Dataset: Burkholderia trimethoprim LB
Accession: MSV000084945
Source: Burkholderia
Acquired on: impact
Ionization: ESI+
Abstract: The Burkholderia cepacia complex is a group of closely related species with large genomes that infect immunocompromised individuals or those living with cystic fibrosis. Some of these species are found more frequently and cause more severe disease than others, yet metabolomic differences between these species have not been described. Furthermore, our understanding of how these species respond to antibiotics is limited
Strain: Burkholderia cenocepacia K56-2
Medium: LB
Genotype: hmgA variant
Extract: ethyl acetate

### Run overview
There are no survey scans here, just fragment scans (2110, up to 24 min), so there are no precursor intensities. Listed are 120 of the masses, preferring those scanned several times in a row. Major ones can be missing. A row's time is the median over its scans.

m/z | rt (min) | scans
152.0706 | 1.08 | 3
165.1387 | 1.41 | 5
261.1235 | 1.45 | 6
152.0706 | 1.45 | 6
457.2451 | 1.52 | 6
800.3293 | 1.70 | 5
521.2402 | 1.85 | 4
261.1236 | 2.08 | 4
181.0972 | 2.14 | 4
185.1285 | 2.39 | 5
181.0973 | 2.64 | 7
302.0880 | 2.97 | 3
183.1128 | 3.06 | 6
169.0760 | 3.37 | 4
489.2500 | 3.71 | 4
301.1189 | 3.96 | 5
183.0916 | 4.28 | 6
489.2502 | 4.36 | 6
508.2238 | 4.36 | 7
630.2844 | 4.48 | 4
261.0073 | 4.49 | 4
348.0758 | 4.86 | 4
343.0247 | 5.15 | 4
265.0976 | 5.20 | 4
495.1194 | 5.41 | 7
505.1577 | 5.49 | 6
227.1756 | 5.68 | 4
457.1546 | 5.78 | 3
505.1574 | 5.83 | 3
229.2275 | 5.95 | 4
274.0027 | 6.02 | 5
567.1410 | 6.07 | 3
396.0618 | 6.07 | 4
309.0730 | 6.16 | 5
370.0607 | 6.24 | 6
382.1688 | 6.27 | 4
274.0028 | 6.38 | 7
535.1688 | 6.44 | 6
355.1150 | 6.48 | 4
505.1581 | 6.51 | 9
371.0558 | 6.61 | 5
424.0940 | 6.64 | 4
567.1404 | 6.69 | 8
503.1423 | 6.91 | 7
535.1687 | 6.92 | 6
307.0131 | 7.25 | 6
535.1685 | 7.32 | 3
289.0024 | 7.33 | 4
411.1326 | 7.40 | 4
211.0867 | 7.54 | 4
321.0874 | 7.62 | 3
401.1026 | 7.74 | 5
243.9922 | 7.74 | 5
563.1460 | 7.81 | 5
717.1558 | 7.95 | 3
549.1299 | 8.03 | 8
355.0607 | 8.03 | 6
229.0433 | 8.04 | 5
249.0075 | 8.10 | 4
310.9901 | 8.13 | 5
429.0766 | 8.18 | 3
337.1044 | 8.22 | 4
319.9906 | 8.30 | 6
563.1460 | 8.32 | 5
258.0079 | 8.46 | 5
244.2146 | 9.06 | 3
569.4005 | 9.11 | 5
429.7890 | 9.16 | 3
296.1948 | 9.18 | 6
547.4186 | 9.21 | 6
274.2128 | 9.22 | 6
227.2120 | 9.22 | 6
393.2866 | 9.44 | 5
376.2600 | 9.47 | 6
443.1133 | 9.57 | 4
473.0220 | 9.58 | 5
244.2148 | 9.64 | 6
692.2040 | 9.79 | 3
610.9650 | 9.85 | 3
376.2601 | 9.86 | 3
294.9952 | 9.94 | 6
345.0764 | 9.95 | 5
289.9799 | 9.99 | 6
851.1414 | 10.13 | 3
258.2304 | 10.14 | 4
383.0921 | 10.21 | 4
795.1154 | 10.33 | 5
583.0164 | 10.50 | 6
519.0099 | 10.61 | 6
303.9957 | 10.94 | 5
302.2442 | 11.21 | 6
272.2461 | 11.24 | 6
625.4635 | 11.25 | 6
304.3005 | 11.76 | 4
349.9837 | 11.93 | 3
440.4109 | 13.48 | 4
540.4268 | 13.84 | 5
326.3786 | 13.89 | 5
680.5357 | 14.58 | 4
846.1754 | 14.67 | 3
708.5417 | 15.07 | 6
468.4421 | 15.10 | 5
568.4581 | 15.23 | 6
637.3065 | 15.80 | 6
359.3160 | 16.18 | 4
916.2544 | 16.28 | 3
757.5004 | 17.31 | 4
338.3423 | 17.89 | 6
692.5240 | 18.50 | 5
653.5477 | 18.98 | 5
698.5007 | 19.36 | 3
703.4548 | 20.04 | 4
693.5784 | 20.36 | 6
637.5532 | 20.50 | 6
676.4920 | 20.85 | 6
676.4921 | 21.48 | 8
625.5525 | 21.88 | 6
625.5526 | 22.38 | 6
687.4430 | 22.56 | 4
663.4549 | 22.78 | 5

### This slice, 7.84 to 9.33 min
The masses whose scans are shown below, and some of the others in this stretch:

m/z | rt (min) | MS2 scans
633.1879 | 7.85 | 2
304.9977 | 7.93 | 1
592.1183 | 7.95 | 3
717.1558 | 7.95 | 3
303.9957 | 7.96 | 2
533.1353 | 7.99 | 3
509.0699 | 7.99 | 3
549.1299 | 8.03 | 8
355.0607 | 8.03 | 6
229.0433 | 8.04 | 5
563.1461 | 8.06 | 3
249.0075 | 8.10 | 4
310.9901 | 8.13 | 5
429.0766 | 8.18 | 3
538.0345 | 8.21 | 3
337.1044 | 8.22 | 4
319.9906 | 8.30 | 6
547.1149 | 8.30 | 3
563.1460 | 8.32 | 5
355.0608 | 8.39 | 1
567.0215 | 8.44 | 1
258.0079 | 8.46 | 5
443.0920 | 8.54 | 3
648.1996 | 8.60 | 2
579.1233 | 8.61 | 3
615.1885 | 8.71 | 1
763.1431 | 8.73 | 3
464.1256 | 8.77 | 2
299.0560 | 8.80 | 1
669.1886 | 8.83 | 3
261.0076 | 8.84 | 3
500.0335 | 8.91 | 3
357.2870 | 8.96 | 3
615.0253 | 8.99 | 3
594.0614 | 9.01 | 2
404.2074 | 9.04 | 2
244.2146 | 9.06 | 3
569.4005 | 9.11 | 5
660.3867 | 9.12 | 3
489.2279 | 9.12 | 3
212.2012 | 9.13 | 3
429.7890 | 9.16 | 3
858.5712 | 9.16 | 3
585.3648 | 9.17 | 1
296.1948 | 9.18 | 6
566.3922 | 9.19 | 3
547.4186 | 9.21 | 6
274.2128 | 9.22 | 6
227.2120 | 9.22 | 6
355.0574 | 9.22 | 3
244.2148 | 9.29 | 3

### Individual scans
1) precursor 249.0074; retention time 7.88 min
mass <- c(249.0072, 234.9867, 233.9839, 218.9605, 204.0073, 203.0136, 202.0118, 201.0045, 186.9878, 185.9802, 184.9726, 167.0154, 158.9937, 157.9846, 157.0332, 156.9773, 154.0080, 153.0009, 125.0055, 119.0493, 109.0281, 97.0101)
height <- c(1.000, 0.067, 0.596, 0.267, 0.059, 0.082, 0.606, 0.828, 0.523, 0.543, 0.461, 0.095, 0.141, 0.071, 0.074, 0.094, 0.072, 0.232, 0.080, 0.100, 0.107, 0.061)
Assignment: C9H13O2S3+; most likely C9H12O2S3 as [M+H]+. No structure assigned. (p = 1.00). Likely class: Phenols.
Peaks:
97.0101 C5H5S+
109.0281 C6H5O2+
119.0493 C8H7O+
125.0055 C6H5OS+
153.0009 C7H5O2S+
156.9773 C6H5OS2+
158.9937 C6H7OS2+
167.0154 C8H7O2S+
184.9726 C7H5O2S2+
185.9802 C7H6O2S2+•
186.9878 C7H7O2S2+
201.0045 C8H9O2S2+
202.0118 C8H10O2S2+•
218.9605 C7H7O2S3+
233.9839 C8H10O2S3+•
249.0072 C9H13O2S3+ precursor

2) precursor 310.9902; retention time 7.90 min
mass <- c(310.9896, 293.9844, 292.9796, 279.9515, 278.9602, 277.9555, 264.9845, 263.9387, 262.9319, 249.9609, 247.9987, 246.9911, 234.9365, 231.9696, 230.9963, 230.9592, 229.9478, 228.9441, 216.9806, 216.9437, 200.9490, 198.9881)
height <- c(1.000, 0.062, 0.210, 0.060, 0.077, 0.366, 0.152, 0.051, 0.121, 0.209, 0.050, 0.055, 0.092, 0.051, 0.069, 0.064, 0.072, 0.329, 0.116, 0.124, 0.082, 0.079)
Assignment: Reads as inorganic or metal-containing ion. (p = 0.80)

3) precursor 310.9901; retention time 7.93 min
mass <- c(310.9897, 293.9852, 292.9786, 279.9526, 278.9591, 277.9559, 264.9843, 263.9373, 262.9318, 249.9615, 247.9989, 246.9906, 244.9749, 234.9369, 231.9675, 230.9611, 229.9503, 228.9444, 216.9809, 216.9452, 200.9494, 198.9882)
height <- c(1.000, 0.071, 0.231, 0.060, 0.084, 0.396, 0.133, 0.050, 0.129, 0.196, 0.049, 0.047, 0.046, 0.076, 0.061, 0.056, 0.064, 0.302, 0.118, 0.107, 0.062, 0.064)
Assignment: Reads as inorganic or metal-containing ion. (p = 0.80)

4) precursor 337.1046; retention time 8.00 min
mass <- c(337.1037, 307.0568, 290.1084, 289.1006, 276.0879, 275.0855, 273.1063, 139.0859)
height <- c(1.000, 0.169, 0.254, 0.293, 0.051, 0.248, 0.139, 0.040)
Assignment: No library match. Ranked ion formulas (unconfirmed): C16H21N2O2S2+ 0.74. The first would be C16H20N2O2S2 as [M+H]+. If C16H21N2O2S2+: fragment formulas: 307.0568 C14H15N2O2S2+, 289.1006 C15H17N2O2S+, 275.0855 C14H15N2O2S+, 273.1063 C15H17N2OS+, 139.0859 C7H11N2O+. Neutral losses: CH4S to 289.1006.

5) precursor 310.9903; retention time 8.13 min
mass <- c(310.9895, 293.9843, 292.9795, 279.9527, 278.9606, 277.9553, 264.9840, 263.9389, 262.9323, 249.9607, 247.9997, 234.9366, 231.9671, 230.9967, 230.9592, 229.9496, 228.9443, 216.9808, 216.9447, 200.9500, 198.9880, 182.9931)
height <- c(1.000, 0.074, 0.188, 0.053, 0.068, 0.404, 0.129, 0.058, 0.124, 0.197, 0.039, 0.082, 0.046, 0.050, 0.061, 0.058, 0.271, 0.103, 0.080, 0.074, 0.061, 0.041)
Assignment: Reads as inorganic or metal-containing ion. (p = 0.80)

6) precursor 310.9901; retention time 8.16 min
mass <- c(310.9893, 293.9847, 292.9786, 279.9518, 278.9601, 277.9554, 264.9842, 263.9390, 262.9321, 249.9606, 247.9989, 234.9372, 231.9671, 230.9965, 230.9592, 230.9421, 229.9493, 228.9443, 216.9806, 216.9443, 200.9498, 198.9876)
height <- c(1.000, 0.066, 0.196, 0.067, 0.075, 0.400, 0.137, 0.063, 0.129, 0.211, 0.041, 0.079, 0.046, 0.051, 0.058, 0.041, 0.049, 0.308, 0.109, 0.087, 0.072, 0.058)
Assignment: Reads as inorganic or metal-containing ion. (p = 0.80)

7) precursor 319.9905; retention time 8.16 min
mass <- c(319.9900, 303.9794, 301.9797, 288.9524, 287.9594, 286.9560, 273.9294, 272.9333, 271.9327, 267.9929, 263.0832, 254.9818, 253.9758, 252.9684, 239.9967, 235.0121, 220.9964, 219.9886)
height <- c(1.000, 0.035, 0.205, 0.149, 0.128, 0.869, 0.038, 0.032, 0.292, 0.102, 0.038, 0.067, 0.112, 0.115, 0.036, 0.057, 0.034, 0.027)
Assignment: Reads as inorganic or metal-containing ion. (p = 0.80)

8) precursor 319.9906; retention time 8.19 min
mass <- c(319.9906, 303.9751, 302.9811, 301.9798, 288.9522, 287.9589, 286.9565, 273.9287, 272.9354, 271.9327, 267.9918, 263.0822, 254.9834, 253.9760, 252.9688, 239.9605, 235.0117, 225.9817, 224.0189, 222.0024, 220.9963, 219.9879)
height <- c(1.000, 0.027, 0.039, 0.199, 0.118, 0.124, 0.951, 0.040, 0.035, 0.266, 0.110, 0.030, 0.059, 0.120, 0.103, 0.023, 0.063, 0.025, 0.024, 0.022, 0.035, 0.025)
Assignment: Reads as inorganic or metal-containing ion. (p = 0.80)

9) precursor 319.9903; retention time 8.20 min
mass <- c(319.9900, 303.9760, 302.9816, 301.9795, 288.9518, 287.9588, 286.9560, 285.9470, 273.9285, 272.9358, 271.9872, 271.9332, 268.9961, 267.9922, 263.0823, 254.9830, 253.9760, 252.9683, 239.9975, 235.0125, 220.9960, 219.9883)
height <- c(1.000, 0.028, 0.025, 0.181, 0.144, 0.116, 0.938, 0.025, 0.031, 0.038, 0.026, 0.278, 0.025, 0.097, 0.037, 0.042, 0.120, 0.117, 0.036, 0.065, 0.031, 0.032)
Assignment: Reads as inorganic or metal-containing ion. (p = 0.80)

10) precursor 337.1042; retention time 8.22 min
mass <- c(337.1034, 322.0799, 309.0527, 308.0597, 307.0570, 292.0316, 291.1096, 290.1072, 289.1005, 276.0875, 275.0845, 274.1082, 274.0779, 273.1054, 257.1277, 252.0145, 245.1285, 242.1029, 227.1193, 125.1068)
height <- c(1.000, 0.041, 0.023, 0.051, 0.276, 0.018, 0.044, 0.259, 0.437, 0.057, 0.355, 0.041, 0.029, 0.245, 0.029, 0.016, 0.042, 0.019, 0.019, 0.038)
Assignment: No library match. Ranked ion formulas (unconfirmed): C16H21N2O2S2+ 0.55. The first would be C16H20N2O2S2 as [M+H]+. If C16H21N2O2S2+: assigned product ions: 307.0570 C14H15N2O2S2+, 289.1005 C15H17N2O2S+, 275.0845 C14H15N2O2S+, 273.1054 C15H17N2OS+, 257.1277 C15H17N2O2+, 245.1285 C14H17N2O2+, 125.1068 C7H13N2+. Neutral losses: CH4S to 289.1005.

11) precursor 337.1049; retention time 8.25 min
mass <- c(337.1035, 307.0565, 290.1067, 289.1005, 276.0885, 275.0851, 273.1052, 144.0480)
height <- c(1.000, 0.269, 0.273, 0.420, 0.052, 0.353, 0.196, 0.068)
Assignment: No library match. Ranked ion formulas (unconfirmed): C16H21N2O2S2+ 0.27. Neutral losses: CH4S to 289.1005.

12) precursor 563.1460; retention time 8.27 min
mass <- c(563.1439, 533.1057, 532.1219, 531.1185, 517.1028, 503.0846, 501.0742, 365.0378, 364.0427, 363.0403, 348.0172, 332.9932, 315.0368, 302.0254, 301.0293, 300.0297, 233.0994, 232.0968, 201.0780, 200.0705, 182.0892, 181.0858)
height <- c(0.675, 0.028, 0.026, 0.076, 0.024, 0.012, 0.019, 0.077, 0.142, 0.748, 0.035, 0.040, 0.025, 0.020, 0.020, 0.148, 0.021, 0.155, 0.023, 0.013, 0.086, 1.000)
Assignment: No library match. No formula scored well.

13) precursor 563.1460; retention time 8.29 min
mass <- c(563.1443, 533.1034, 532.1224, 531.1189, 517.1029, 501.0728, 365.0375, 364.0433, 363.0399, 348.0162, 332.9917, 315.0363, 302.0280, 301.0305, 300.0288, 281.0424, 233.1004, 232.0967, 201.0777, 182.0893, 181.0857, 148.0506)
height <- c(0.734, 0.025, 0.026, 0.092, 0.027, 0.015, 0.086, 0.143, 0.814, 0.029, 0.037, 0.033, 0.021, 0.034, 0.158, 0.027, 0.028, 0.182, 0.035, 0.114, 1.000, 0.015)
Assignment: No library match. No formula scored well.

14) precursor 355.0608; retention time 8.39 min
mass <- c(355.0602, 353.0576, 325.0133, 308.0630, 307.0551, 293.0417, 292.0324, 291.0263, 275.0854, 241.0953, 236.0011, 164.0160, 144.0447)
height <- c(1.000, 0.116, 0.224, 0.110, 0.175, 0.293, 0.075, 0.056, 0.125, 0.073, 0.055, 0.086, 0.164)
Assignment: Tentative composition C15H19N2O2S3+. (p = 0.74).
Peaks:
144.0447 C9H6NO+
164.0160 C8H6NOS+
241.0953 C12H19NS2+•
275.0854 C14H15N2O2S+
291.0263 C13H11N2O2S2+
292.0324 C13H12N2O2S2+•
293.0417 C13H13N2O2S2+
308.0630 C14H16N2O2S2+•
325.0133 C13H13N2O2S3+

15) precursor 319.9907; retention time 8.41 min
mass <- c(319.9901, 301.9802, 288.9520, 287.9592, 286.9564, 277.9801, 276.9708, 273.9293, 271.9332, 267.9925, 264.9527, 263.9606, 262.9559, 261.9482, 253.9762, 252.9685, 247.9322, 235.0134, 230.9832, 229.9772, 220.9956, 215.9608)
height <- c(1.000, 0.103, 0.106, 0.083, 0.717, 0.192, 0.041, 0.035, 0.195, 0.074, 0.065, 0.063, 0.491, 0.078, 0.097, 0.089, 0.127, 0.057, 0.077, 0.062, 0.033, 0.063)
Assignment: Reads as inorganic or metal-containing ion. (p = 0.80)

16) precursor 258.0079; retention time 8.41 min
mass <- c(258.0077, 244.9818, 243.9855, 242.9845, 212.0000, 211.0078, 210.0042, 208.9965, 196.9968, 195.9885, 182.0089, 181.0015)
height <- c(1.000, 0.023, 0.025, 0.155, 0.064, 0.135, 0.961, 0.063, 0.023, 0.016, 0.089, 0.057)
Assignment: Tentative composition C10H12NOS3+. (p = 0.54).
Peaks:
182.0089 C8H8NS2+
210.0042 C9H8NOS2+
242.9845 C9H9NOS3+•
258.0077 C10H12NOS3+ precursor
Chance of each structure for C10H11NOS3 [M+H]+:
13% CSc1cc(O)c(SC)c2sc(C)nc12 (in silico)
87% not listed

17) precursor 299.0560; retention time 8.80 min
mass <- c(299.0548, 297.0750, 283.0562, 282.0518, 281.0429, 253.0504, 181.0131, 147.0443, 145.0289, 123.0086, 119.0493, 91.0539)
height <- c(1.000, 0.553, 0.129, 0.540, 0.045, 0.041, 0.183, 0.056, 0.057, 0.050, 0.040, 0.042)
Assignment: C16H11O6+; most likely C16H10O6 as [M+H]+. No structure assigned. (p = 0.99).
Peaks:
119.0493 C8H7O+
145.0289 C9H5O2+
147.0443 C9H7O2+
181.0131 C8H5O5+
281.0429 C16H9O5+
282.0518 C16H10O5+•
299.0548 C16H11O6+ precursor
Chance of each structure for C16H10O6 [M+H]+:
27% Irisone B, O=c1c(-c2ccccc2O)coc2cc3c(c(O)c12)OCO3
10% Irilone, O=c1c(-c2ccc(O)cc2)coc2cc3c(c(O)c12)OCO3
6% O=c1cc(-c2ccccc2O)oc2cc3c(c(O)c12)OCO3 (in silico)
57% not listed

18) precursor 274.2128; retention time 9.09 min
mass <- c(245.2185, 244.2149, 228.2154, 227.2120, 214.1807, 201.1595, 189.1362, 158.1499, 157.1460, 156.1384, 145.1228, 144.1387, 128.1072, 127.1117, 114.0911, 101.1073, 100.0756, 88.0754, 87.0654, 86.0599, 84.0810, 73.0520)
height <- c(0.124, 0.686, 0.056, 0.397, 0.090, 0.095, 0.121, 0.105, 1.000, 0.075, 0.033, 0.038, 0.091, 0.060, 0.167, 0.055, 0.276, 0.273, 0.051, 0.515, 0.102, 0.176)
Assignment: Level 2: Fragin | C13H27N3O3 | [M+H]+ | CCCCCCCC(=O)NCC(C(C)C)[N+]([O-])=NO. Belongs to Organic nitrogen compounds / Organonitrogen compounds.
Peaks:
84.0810 C5H10N+
86.0599 C4H8NO+
88.0754 C4H10NO+
100.0756 C5H10NO+
101.1073 C5H13N2+
114.0911 C6H12NO+
127.1117 C8H15O+ (*C(=O)CCCCCCC)
128.1072 C7H14NO+
144.1387 C8H18NO+ (*NC(=O)CCCCCCC)
145.1228 C8H17O2+
156.1384 C9H18NO+ (*CNC(=O)CCCCCCC)
201.1595 C10H21N2O2+
214.1807 C12H24NO2+

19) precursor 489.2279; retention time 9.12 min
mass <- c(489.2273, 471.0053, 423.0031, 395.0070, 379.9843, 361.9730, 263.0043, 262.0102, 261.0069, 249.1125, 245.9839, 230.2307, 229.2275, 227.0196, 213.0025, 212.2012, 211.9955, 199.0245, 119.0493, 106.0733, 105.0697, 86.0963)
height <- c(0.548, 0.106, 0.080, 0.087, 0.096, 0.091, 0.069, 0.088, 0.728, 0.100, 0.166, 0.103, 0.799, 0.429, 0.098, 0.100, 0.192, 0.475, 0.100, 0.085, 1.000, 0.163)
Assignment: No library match. No formula scored well. Fragments with one fitting formula: 105.0697 C8H9+, 86.0963 C5H12N+. Commonly read as 86.0963 (leucine or isoleucine immonium), though other structures fit.

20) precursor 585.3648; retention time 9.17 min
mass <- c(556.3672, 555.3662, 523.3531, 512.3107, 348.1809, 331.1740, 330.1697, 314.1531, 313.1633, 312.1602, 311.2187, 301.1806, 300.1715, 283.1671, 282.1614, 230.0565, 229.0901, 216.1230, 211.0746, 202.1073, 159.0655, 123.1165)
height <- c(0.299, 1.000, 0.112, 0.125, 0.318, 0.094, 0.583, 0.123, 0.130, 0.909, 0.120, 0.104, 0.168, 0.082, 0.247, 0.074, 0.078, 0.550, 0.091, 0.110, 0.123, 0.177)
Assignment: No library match. No formula scored well. Fragments with one fitting formula: 123.1165 C9H15+.

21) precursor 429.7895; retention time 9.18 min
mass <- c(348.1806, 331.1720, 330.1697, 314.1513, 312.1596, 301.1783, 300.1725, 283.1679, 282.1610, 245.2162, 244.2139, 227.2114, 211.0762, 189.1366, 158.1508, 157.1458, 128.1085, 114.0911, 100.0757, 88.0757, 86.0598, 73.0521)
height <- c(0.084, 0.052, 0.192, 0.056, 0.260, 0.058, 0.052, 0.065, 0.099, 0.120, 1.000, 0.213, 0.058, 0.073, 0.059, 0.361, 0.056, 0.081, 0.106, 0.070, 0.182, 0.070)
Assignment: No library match. No formula scored well. Fragments with one fitting formula: 114.0911 C6H12NO+, 100.0757 C5H10NO+, 88.0757 C4H10NO+, 86.0598 C4H8NO+.

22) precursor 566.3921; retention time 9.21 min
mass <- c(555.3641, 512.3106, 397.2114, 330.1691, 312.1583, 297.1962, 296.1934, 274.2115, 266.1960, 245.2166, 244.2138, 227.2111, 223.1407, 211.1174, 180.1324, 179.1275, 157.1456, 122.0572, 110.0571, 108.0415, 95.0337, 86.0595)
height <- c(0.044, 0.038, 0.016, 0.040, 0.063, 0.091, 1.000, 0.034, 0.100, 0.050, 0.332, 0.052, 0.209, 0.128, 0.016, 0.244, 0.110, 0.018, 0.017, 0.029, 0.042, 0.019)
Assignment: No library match. No formula scored well.

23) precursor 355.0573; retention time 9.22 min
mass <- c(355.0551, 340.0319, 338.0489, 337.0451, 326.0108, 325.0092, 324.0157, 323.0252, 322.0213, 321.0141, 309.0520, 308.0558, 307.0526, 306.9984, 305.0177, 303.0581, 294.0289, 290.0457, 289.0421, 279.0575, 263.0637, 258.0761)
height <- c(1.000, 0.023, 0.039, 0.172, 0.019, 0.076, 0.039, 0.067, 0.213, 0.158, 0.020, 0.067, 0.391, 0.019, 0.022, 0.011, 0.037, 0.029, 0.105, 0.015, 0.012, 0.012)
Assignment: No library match. Ranked ion formulas (unconfirmed): C12H16N2NaO7S+ 0.55; C18H15N2O2S2+ 0.43. The first would be C12H16N2O7S as [M+Na]+. If C12H16N2NaO7S+: peaks explained: 337.0451 C12H14N2NaO6S+, 325.0092 C10H10N2NaO7S+, 324.0157 C11H11NNaO7S+, 309.0520 C11H14N2NaO5S+, 307.0526 C11H12N2NaO7+. Neutral losses: H2O to 337.0451, CH4S to 307.0526.

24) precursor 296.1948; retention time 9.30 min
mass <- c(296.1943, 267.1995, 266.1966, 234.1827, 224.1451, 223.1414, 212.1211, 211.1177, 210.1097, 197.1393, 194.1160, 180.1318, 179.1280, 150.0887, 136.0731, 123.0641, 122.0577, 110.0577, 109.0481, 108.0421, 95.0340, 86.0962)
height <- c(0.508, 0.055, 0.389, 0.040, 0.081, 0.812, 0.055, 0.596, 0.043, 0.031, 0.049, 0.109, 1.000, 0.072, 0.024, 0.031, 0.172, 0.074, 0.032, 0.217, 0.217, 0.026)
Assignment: This mass peaks at the same time as that of scan 18, and the two masses fit one molecule, C13H27N3O3, as [M+H]+ there and [M+Na]+ here. Likely Fragin, CCCCCCCC(=O)NCC(C(C)C)[N+]([O-])=NO (C13H27N3O3, [M+Na]+). This ion alone may not settle the call. (p = 0.77).
Peaks:
108.0421 C4H7NNaO+
110.0577 C4H9NNaO+
122.0577 C5H9NNaO+
150.0887 C7H13NNaO+
210.1097 C9H17NNaO3+
223.1414 C10H20N2NaO2+
296.1943 C13H27N3NaO3+ precursor

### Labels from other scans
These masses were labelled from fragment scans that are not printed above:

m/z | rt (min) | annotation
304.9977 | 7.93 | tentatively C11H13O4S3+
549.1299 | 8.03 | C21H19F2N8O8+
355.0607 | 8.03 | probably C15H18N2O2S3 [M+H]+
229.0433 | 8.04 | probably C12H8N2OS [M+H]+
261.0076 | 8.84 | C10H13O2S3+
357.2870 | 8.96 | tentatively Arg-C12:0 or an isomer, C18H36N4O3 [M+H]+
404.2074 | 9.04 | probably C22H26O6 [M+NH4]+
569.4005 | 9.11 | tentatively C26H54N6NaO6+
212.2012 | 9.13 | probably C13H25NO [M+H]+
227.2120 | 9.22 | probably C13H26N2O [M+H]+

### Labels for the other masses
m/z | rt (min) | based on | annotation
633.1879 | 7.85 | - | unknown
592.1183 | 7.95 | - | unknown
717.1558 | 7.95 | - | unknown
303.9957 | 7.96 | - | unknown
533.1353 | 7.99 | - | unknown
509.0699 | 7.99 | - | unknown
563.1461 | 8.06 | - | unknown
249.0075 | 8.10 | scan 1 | probably C9H12O2S3 [M+H]+
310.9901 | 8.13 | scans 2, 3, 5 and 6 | probably an inorganic or metal-containing ion
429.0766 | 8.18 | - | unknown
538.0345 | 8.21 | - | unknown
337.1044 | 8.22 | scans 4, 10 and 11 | unknown
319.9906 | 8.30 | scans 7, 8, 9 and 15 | probably an inorganic or metal-containing ion
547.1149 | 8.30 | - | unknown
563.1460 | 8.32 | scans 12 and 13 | unknown
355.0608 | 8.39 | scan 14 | tentatively C15H19N2O2S3+
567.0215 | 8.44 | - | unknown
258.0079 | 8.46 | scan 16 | tentatively C10H12NOS3+
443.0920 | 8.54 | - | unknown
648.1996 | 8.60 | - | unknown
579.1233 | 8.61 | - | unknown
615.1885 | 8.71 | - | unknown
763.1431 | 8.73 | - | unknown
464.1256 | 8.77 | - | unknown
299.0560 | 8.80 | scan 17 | probably C16H10O6 [M+H]+
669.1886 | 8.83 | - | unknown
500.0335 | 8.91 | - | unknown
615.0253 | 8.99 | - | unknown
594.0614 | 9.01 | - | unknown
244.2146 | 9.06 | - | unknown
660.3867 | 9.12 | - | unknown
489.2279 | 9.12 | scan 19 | unknown
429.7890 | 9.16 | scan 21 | unknown
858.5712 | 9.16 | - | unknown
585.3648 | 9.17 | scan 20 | unknown
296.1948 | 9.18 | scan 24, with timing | probably [M+Na]+ of the molecule that gives 274.2128 (putatively Fragin)
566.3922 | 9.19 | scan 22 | unknown
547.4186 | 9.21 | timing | probably [2M+H]+ of the molecule that gives 274.2128 (putatively Fragin)
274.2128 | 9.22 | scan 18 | putatively Fragin, C13H27N3O3 [M+H]+
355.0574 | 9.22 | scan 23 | unknown
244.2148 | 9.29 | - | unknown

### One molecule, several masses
- At 9.22 min, 3 masses probably come from one molecule, putatively Fragin (C13H27N3O3): 274.2128 [M+H]+, 296.1948 [M+Na]+ and 547.4186 [2M+H]+.